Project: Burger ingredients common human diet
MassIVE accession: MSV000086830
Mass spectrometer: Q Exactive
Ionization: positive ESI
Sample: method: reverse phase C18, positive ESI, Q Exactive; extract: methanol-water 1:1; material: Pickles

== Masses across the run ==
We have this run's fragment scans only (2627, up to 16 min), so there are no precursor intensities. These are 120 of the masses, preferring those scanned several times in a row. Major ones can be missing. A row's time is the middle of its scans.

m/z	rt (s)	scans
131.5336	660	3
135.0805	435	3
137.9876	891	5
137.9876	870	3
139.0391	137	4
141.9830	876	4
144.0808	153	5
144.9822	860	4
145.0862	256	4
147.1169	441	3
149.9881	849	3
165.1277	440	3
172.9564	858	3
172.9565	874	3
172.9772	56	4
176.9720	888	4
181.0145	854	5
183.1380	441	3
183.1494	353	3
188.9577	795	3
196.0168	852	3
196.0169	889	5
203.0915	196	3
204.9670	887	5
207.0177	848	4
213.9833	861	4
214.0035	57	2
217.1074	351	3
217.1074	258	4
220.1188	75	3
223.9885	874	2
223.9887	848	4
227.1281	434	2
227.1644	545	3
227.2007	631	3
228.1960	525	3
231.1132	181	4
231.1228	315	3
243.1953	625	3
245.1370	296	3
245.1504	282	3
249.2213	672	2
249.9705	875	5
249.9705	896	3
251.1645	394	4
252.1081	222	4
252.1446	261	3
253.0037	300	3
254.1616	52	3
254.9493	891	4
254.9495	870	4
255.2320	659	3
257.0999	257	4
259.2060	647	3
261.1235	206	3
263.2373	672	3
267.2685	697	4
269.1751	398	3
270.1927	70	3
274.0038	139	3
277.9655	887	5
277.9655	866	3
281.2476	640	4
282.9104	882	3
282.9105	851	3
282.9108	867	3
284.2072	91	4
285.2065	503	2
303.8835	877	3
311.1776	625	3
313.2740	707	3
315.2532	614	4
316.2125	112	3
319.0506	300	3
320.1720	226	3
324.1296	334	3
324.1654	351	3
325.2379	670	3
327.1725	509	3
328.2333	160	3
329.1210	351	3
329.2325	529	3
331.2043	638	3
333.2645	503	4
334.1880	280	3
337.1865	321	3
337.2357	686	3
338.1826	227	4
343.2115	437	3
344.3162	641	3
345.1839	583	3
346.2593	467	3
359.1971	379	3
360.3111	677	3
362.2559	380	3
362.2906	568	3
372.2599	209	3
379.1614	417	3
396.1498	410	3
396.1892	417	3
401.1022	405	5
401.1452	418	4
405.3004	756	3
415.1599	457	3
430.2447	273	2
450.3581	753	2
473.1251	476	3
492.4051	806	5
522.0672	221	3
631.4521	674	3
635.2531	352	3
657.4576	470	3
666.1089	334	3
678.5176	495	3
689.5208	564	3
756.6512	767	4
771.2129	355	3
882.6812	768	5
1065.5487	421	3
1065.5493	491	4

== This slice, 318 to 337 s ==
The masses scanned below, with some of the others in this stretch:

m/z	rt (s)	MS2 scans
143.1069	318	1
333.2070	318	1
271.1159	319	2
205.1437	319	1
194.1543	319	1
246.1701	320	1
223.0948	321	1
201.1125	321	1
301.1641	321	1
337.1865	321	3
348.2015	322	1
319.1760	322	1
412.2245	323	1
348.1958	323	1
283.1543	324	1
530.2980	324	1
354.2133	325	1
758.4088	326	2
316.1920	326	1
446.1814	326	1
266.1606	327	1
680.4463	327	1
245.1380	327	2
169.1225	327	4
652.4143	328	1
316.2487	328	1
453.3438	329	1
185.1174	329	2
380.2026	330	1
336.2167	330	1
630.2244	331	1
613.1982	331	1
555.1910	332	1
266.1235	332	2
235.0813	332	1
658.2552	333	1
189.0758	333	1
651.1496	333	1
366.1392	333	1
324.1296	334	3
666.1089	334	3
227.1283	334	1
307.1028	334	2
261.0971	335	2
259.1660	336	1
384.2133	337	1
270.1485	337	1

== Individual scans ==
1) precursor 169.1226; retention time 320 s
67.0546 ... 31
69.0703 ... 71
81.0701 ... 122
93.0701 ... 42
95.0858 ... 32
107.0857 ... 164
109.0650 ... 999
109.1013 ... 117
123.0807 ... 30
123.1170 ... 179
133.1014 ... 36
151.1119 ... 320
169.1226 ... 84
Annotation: Ion formula C10H17O2+; adduct and structure open. Confidence 1.00.
Peaks:
69.0703 C5H9+ (C5H8O2 lost)
81.0701 C6H9+ (C4H8O2 lost)
93.0701 C7H9+ (C3H8O2 lost)
107.0857 C8H11+ (C2H6O2 lost)
109.0650 C7H9O+ (C3H8O lost)
109.1013 C8H13+ (C2H4O2 lost)
123.1170 C9H15+ (CH2O2 lost)
151.1119 C10H15O+ (H2O lost)
169.1226 C10H17O2+ precursor

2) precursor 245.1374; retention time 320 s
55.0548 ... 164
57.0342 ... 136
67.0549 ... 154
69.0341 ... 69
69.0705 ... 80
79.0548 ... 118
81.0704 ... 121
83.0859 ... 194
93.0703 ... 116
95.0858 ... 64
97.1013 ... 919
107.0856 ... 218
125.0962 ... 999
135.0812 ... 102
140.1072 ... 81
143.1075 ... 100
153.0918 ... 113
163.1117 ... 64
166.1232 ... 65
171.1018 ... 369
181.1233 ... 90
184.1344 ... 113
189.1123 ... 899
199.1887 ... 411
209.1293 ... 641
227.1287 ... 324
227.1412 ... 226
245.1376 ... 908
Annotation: Ion formula C12H21O5+; adduct and structure open. Confidence 1.00.
Peaks:
55.0548 C4H7+ (C8H14O5 lost)
57.0342 C3H5O+ (C9H16O4 lost)
67.0549 C5H7+ (C7H14O5 lost)
69.0341 C4H5O+ (C8H16O4 lost)
69.0705 C5H9+ (C7H12O5 lost)
79.0548 C6H7+ (C6H14O5 lost)
81.0704 C6H9+ (C6H12O5 lost)
83.0859 C6H11+ (C6H10O5 lost)
93.0703 C7H9+ (C5H12O5 lost)
95.0858 C7H11+ (C5H10O5 lost)
97.1013 C7H13+ (C5H8O5 lost)
107.0856 C8H11+ (C4H10O5 lost)
125.0962 C8H13O+ (C4H8O4 lost)
135.0812 C9H11O+
143.1075 C8H15O2+ (C4H6O3 lost)
153.0918 C9H13O2+ (C3H8O3 lost)
163.1117 C11H15O+
171.1018 C9H15O3+ (C3H6O2 lost)
181.1233 C11H17O2+ (CH2O2 + H2O lost)
189.1123 C9H17O4+ (C3H4O lost)
227.1287 C12H19O4+ (H2O lost)
245.1376 C12H21O5+ precursor

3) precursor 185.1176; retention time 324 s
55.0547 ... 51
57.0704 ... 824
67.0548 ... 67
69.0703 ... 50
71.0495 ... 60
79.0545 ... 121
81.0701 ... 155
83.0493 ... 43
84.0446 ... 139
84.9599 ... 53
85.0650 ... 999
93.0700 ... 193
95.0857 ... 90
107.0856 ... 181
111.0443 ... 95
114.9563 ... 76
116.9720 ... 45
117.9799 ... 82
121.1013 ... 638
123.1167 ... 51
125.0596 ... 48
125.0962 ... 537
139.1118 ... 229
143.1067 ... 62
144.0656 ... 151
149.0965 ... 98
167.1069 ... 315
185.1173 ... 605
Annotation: Ion formula C10H17O3+; adduct and structure open. Confidence 0.99.
Peaks:
55.0547 C4H7+ (C6H10O3 lost)
57.0704 C4H9+ (C6H8O3 lost)
67.0548 C5H7+ (C5H10O3 lost)
69.0703 C5H9+ (C5H8O3 lost)
71.0495 C4H7O+ (C6H10O2 lost)
79.0545 C6H7+ (C4H10O3 lost)
81.0701 C6H9+ (C4H8O3 lost)
83.0493 C5H7O+ (C5H10O2 lost)
85.0650 C5H9O+ (C5H8O2 lost)
93.0700 C7H9+ (C3H8O3 lost)
95.0857 C7H11+ (C3H6O3 lost)
107.0856 C8H11+ (C2H6O3 lost)
111.0443 C6H7O2+ (C4H10O lost)
123.1167 C9H15+ (CH2O3 lost)
125.0596 C7H9O2+ (C3H8O lost)
125.0962 C8H13O+ (C2H4O2 lost)
139.1118 C9H15O+ (CH2O2 lost)
143.1067 C8H15O2+ (C2H2O lost)
149.0965 C10H13O+ (2 H2O lost)
167.1069 C10H15O2+ (H2O lost)
185.1173 C10H17O3+ precursor

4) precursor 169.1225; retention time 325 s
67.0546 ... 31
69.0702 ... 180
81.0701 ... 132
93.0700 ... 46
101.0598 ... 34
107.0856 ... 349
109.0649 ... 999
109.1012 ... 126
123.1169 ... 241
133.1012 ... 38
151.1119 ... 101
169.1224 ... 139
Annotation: Ion formula C10H17O2+; adduct and structure open. Confidence 1.00.
Peaks:
69.0702 C5H9+ (C5H8O2 lost)
81.0701 C6H9+ (C4H8O2 lost)
93.0700 C7H9+ (C3H8O2 lost)
107.0856 C8H11+ (C2H6O2 lost)
109.0649 C7H9O+ (C3H8O lost)
109.1012 C8H13+ (C2H4O2 lost)
123.1169 C9H15+ (CH2O2 lost)
151.1119 C10H15O+ (H2O lost)
169.1224 C10H17O2+ precursor

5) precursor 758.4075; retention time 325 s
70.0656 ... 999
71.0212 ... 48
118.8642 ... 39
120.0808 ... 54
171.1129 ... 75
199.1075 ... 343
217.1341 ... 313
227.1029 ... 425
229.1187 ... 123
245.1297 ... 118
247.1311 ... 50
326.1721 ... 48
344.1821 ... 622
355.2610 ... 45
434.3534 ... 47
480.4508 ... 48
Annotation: Ion C37H56N7O10+, likely [M+H]+ of C37H55N7O10; structure open. Confidence 0.98.
Peaks:
70.0656 C4H8N+
120.0808 C8H10N+
171.1129 C8H15N2O2+
199.1075 C9H15N2O3+
217.1341 C13H17N2O+
227.1029 C10H15N2O4+
229.1187 C10H17N2O4+
245.1297 C14H17N2O2+
247.1311 C11H15N6O+
355.2610 C20H31N6+
434.3534 C29H44N3+
Candidates for C37H55N7O10 [M+H]+, with the chance of each:
0.19 CC(NC(=O)C(N)C(C)C)C(=O)N1CCCC1C(=O)NC(Cc1ccccc1)C(=O)N1CCCC1C(=O)NC(CCC(=O)O)C(=O)NC(C(=O)O)C(C)C (in silico)
0.81 not listed

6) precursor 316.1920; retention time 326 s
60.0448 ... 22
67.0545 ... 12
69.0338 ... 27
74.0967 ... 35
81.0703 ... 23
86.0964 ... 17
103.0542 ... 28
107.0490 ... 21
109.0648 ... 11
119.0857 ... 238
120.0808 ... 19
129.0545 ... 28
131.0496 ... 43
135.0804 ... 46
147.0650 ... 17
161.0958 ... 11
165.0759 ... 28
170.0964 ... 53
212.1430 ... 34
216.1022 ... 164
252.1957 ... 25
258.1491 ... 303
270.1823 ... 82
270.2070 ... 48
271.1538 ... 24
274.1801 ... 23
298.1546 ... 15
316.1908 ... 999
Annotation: Formula candidates: C19H26NO3+, score 0.40. Fragments with one fitting formula: 170.0964 C12H12N+, 135.0804 C9H11O+, 129.0545 C6H9O3+, 120.0808 C8H10N+, 119.0857 C9H11+, 107.0490 C7H7O+, 103.0542 C8H7+, 86.0964 C5H12N+, 81.0703 C6H9+, 74.0967 C4H12N+, 69.0338 C4H5O+, 60.0448 C2H6NO+.

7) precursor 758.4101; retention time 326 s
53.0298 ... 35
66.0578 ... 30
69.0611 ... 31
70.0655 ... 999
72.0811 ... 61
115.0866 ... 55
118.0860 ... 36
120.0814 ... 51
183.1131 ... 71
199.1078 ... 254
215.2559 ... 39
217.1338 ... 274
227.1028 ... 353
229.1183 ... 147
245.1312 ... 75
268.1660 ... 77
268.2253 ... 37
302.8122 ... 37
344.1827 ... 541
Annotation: Ion formula C37H56N7O10+; adduct and structure open. Confidence 0.99.
Peaks:
70.0655 C4H8N+
72.0811 C4H10N+
115.0866 C5H11N2O+
120.0814 C8H10N+
183.1131 C9H15N2O2+
199.1078 C9H15N2O3+
217.1338 C13H17N2O+
227.1028 C10H15N2O4+
229.1183 C10H17N2O4+
268.1660 C13H22N3O3+

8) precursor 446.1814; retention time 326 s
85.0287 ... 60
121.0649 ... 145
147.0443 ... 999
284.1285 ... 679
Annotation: Ion formula C23H28NO8+; adduct and structure open. Confidence 1.00.
Peaks:
85.0287 C4H5O2+
121.0649 C8H9O+
147.0443 C9H7O2+
284.1285 C17H18NO3+ (C6H10O5 lost)

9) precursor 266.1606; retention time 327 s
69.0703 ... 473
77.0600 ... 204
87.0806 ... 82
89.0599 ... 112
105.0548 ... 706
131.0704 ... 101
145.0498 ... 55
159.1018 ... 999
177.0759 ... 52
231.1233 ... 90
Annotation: Ion C11H24NO6+, likely [M+NH4]+ of C11H20O6; structure open. Confidence 0.99.
Peaks:
69.0703 C5H9+ (C6H15NO6 lost)
77.0600 C3H9O2+ (C8H15NO4 lost)
87.0806 C5H11O+ (C6H13NO5 lost)
89.0599 C4H9O2+ (C7H15NO4 lost)
105.0548 C4H9O3+ (C7H15NO3 lost)
131.0704 C6H11O3+ (C5H13NO3 lost)
145.0498 C6H9O4+
159.1018 C8H15O3+ (C3H9NO3 lost)
177.0759 C7H13O5+ (C4H11NO lost)
231.1233 C11H19O5+ (H2O + NH3 lost)

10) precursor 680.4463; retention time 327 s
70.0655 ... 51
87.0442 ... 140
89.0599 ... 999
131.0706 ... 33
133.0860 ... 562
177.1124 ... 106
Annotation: Ion C30H66NO15+, likely [M+NH4]+ of C30H62O15; structure open. Confidence 0.87.
Peaks:
87.0442 C4H7O2+
89.0599 C4H9O2+
177.1124 C8H17O4+
Candidates for C30H62O15 [M+NH4]+, with the chance of each:
0.43 CCOCCOCCOCCOCCOCCOCCOCCOCCOCCOCCOCCOCCOCCOCCO
0.17 OCCOCCOCCOCCOCCOCCOCCCCOCCOCCOCCOCCOCCOCCOCCO
0.40 not listed

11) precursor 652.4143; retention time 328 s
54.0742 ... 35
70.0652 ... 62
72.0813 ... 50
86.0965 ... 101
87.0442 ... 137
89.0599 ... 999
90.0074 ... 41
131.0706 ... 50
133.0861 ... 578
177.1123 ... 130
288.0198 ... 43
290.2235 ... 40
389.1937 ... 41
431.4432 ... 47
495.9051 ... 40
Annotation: [M+NH4]+ of C28H58O15, probably HO-PEG14-OH, OCCOCCOCCOCCOCCOCCOCCOCCOCCOCCOCCOCCOCCOCCO. Confidence 0.84.
Peaks:
87.0442 C4H7O2+
89.0599 C4H9O2+ (*CCOCCO)
131.0706 C6H11O3+
177.1123 C8H17O4+ (*CCOCCOCCOCCO)
288.0198 C6H10NO12+
Candidates for C28H58O15 [M+NH4]+, with the chance of each:
0.84 HO-PEG14-OH, OCCOCCOCCOCCOCCOCCOCCOCCOCCOCCOCCOCCOCCOCCO
0.16 not listed

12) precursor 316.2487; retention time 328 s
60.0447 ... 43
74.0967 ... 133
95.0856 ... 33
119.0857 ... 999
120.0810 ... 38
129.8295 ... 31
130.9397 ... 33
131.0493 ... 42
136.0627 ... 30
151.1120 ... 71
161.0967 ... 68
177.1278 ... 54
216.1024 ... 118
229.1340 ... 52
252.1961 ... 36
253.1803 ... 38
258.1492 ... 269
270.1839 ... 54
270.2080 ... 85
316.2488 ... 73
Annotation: Ion formula probably C17H34NO4+. The call may need more than this one scan. Confidence 0.55.
Peaks:
119.0857 C9H11+
131.0493 C9H7O+
151.1120 C10H15O+
161.0967 C11H13O+
316.2488 C17H34NO4+ precursor

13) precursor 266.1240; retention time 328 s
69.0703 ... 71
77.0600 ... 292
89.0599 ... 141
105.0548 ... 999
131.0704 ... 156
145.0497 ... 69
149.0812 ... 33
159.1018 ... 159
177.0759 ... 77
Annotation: Ion formula C10H20NO7+; adduct and structure open. Confidence 0.97.
Peaks:
69.0703 C5H9+ (C5H11NO7 lost)
77.0600 C3H9O2+ (C7H11NO5 lost)
89.0599 C4H9O2+ (C6H11NO5 lost)
105.0548 C4H9O3+ (C6H11NO4 lost)
131.0704 C6H11O3+ (C4H9NO4 lost)
145.0497 C6H9O4+ (C4H11NO3 lost)
159.1018 C8H15O3+ (C2H5NO4 lost)
177.0759 C7H13O5+ (C3H7NO2 lost)

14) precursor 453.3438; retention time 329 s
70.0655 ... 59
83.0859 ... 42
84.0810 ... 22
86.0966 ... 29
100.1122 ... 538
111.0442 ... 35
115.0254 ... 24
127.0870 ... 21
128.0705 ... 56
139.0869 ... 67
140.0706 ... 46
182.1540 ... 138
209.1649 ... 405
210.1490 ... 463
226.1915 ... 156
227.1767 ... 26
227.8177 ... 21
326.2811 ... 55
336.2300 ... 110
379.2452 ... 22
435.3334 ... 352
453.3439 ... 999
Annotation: Ion formula C24H45N4O4+; adduct and structure open. Confidence 1.00.
Peaks:
70.0655 C4H8N+
83.0859 C6H11+
84.0810 C5H10N+
86.0966 C5H12N+
100.1122 C6H14N+
111.0442 C6H7O2+
128.0705 C6H10NO2+
139.0869 C7H11N2O+
140.0706 C7H10NO2+
182.1540 C11H20NO+
209.1649 C12H21N2O+
210.1490 C12H20NO2+
226.1915 C12H24N3O+
227.1767 C12H23N2O2+
326.2811 C18H36N3O2+ (C6H9NO2 lost)
435.3334 C24H43N4O3+ (H2O lost)
453.3439 C24H45N4O4+ precursor

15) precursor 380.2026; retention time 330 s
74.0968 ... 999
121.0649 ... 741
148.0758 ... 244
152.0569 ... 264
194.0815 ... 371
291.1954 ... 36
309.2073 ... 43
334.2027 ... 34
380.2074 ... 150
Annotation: Formula candidates: C17H35NO4PS+, score 0.21; C15H30N3O8+, score 0.15. Fragments with one fitting formula: 121.0649 C8H9O+, 74.0968 C4H12N+.

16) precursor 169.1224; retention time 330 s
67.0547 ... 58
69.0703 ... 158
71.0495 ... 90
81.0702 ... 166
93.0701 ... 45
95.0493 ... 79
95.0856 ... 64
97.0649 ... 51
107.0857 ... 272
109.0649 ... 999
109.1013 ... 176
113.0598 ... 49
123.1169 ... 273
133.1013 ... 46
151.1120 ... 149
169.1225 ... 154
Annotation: Ion formula C10H17O2+; adduct and structure open. Confidence 1.00.
Peaks:
67.0547 C5H7+ (C5H10O2 lost)
69.0703 C5H9+ (C5H8O2 lost)
71.0495 C4H7O+ (C6H10O lost)
81.0702 C6H9+ (C4H8O2 lost)
93.0701 C7H9+ (C3H8O2 lost)
95.0493 C6H7O+ (C4H10O lost)
95.0856 C7H11+ (C3H6O2 lost)
97.0649 C6H9O+ (C4H8O lost)
107.0857 C8H11+ (C2H6O2 lost)
109.0649 C7H9O+ (C3H8O lost)
109.1013 C8H13+ (C2H4O2 lost)
113.0598 C6H9O2+ (C4H8 lost)
123.1169 C9H15+ (CH2O2 lost)
151.1120 C10H15O+ (H2O lost)
169.1225 C10H17O2+ precursor

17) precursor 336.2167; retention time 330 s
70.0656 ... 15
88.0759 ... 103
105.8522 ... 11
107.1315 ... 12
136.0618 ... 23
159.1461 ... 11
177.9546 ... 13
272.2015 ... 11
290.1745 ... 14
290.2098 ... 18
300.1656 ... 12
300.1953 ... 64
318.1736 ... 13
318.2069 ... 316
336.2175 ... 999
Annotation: Ion C19H30NO4+, likely [M+H]+ of C19H29NO4; structure open. Confidence 0.84.
Peaks:
70.0656 C4H8N+
88.0759 C4H10NO+
290.1745 C17H24NO3+ (C2H6O lost)
300.1953 C19H26NO2+ (2 H2O lost)
318.2069 C19H28NO3+ (H2O lost)
336.2175 C19H30NO4+ precursor
Candidates for C19H29NO4 [M+H]+, with the chance of each:
0.28 Cinnabaramide A, CCCCCCC1C(=O)NC2(C(O)C3C=CCCC3)C(=O)OC12C
0.72 not listed

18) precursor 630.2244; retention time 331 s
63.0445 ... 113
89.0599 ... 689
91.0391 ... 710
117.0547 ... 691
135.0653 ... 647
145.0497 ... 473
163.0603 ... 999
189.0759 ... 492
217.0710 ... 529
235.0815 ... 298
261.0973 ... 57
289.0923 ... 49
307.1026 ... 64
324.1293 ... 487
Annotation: Ion formula C24H40NO18+; adduct and structure open. Confidence 0.91.
Peaks:
63.0445 C2H7O2+
89.0599 C4H9O2+
91.0391 C3H7O3+
117.0547 C5H9O3+
135.0653 C5H11O4+
145.0497 C6H9O4+
163.0603 C6H11O5+
189.0759 C8H13O5+
217.0710 C9H13O6+
235.0815 C9H15O7+
261.0973 C11H17O7+
289.0923 C12H17O8+
307.1026 C12H19O9+
324.1293 C12H22NO9+

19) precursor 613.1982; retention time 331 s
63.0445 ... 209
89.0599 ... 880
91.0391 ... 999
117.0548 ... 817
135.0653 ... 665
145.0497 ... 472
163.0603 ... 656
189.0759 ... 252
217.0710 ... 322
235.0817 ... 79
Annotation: Ion formula probably C24H37O18+. Confidence 0.80.
Peaks:
63.0445 C2H7O2+
89.0599 C4H9O2+
91.0391 C3H7O3+
117.0548 C5H9O3+
135.0653 C5H11O4+
145.0497 C6H9O4+
163.0603 C6H11O5+
189.0759 C8H13O5+
217.0710 C9H13O6+
235.0817 C9H15O7+

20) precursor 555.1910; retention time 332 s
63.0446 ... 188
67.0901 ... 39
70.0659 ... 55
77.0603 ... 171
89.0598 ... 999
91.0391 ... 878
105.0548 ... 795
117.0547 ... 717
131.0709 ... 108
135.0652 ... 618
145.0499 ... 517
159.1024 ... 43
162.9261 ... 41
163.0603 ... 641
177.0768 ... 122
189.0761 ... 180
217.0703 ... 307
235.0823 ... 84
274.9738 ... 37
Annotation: Formula candidates: C22H35O16+, score 0.37. Fragments with one fitting formula: 163.0603 C6H11O5+, 145.0499 C6H9O4+, 131.0709 C6H11O3+, 117.0547 C5H9O3+, 105.0548 C4H9O3+, 91.0391 C3H7O3+, 89.0598 C4H9O2+, 77.0603 C3H9O2+, 63.0446 C2H7O2+. Commonly read as 163.0603 (hexose oxonium), 89.0598 (polyethylene glycol unit), though other structures fit.

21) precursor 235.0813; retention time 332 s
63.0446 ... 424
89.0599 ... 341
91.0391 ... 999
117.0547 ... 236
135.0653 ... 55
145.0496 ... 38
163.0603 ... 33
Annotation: Ion formula C9H15O7+; adduct and structure open. Confidence 0.98.
Peaks:
63.0446 C2H7O2+ (C7H8O5 lost)
89.0599 C4H9O2+ (C5H6O5 lost)
91.0391 C3H7O3+ (C6H8O4 lost)
117.0547 C5H9O3+ (C4H6O4 lost)
135.0653 C5H11O4+ (C4H4O3 lost)

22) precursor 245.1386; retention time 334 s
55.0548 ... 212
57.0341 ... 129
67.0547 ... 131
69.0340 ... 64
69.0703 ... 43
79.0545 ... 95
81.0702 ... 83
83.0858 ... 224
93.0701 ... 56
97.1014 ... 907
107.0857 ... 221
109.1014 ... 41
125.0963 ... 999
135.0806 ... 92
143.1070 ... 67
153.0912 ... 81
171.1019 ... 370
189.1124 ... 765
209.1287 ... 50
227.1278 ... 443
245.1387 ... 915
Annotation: Ion formula C12H21O5+; adduct and structure open. Confidence 1.00.
Peaks:
55.0548 C4H7+ (C8H14O5 lost)
57.0341 C3H5O+ (C9H16O4 lost)
67.0547 C5H7+ (C7H14O5 lost)
69.0340 C4H5O+ (C8H16O4 lost)
69.0703 C5H9+ (C7H12O5 lost)
79.0545 C6H7+ (C6H14O5 lost)
81.0702 C6H9+ (C6H12O5 lost)
83.0858 C6H11+ (C6H10O5 lost)
93.0701 C7H9+ (C5H12O5 lost)
97.1014 C7H13+ (C5H8O5 lost)
107.0857 C8H11+ (C4H10O5 lost)
109.1014 C8H13+ (C4H8O5 lost)
125.0963 C8H13O+ (C4H8O4 lost)
135.0806 C9H11O+
143.1070 C8H15O2+ (C4H6O3 lost)
153.0912 C9H13O2+ (C3H8O3 lost)
171.1019 C9H15O3+ (C3H6O2 lost)
189.1124 C9H17O4+ (C3H4O lost)
227.1278 C12H19O4+ (H2O lost)
245.1387 C12H21O5+ precursor

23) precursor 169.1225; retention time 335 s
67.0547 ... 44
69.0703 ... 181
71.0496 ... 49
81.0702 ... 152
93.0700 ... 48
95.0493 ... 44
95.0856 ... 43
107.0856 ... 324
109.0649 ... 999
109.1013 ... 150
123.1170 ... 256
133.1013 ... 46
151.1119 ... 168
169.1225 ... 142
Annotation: Ion formula C10H17O2+; adduct and structure open. Confidence 1.00.
Peaks:
67.0547 C5H7+ (C5H10O2 lost)
69.0703 C5H9+ (C5H8O2 lost)
71.0496 C4H7O+ (C6H10O lost)
81.0702 C6H9+ (C4H8O2 lost)
93.0700 C7H9+ (C3H8O2 lost)
95.0493 C6H7O+ (C4H10O lost)
95.0856 C7H11+ (C3H6O2 lost)
107.0856 C8H11+ (C2H6O2 lost)
109.0649 C7H9O+ (C3H8O lost)
109.1013 C8H13+ (C2H4O2 lost)
123.1170 C9H15+ (CH2O2 lost)
151.1119 C10H15O+ (H2O lost)
169.1225 C10H17O2+ precursor

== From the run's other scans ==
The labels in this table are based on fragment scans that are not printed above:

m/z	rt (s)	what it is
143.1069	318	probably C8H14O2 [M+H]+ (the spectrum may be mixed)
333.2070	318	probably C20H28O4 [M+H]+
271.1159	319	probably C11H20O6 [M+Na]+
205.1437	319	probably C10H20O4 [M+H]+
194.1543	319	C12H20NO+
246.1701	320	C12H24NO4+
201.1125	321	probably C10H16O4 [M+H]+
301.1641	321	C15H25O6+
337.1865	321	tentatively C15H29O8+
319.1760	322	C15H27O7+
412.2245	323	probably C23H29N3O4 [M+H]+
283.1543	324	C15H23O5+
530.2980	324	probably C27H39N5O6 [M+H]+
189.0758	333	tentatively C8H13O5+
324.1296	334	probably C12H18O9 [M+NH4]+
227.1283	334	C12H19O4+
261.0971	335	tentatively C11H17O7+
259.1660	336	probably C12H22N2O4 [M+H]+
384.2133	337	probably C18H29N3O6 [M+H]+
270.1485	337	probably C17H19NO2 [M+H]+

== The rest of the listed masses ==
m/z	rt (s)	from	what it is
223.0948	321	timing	probably [M+Na]+ of the molecule that gives 201.1125 (C10H16O4)
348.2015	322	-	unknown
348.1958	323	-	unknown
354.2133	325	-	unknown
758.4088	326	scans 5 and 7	probably C37H55N7O10 [M+H]+
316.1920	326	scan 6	unknown
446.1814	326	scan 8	C23H28NO8+
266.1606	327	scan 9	probably C11H20O6 [M+NH4]+
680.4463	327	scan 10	probably C30H62O15 [M+NH4]+, in a PEG-type series, so probably a contaminant
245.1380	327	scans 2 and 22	C12H21O5+
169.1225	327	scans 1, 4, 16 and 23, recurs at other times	C10H17O2+ (perhaps background, or a peak's tail)
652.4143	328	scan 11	likely HO-PEG14-OH, C28H58O15 [M+NH4]+, usually a lab contaminant
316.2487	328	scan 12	tentatively C17H34NO4+
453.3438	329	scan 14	C24H45N4O4+
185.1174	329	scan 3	C10H17O3+
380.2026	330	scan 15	unknown
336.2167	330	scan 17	probably C19H29NO4 [M+H]+
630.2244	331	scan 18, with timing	probably [2M+NH4]+ of the molecule that gives 324.1296 (C12H18O9)
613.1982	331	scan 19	tentatively C24H37O18+
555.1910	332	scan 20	unknown
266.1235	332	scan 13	C10H20NO7+
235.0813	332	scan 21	C9H15O7+
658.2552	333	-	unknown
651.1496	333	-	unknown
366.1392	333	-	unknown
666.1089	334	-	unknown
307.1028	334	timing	probably [M+H]+ of the molecule that gives 324.1296 (C12H18O9)

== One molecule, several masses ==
- At 321 s, 2 masses probably come from one molecule, C10H16O4: 201.1125 [M+H]+ and 223.0948 [M+Na]+.
- At 334 s, 3 masses probably come from one molecule, C12H18O9: 324.1296 [M+NH4]+, 307.1028 [M+H]+ and 630.2244 [2M+NH4]+.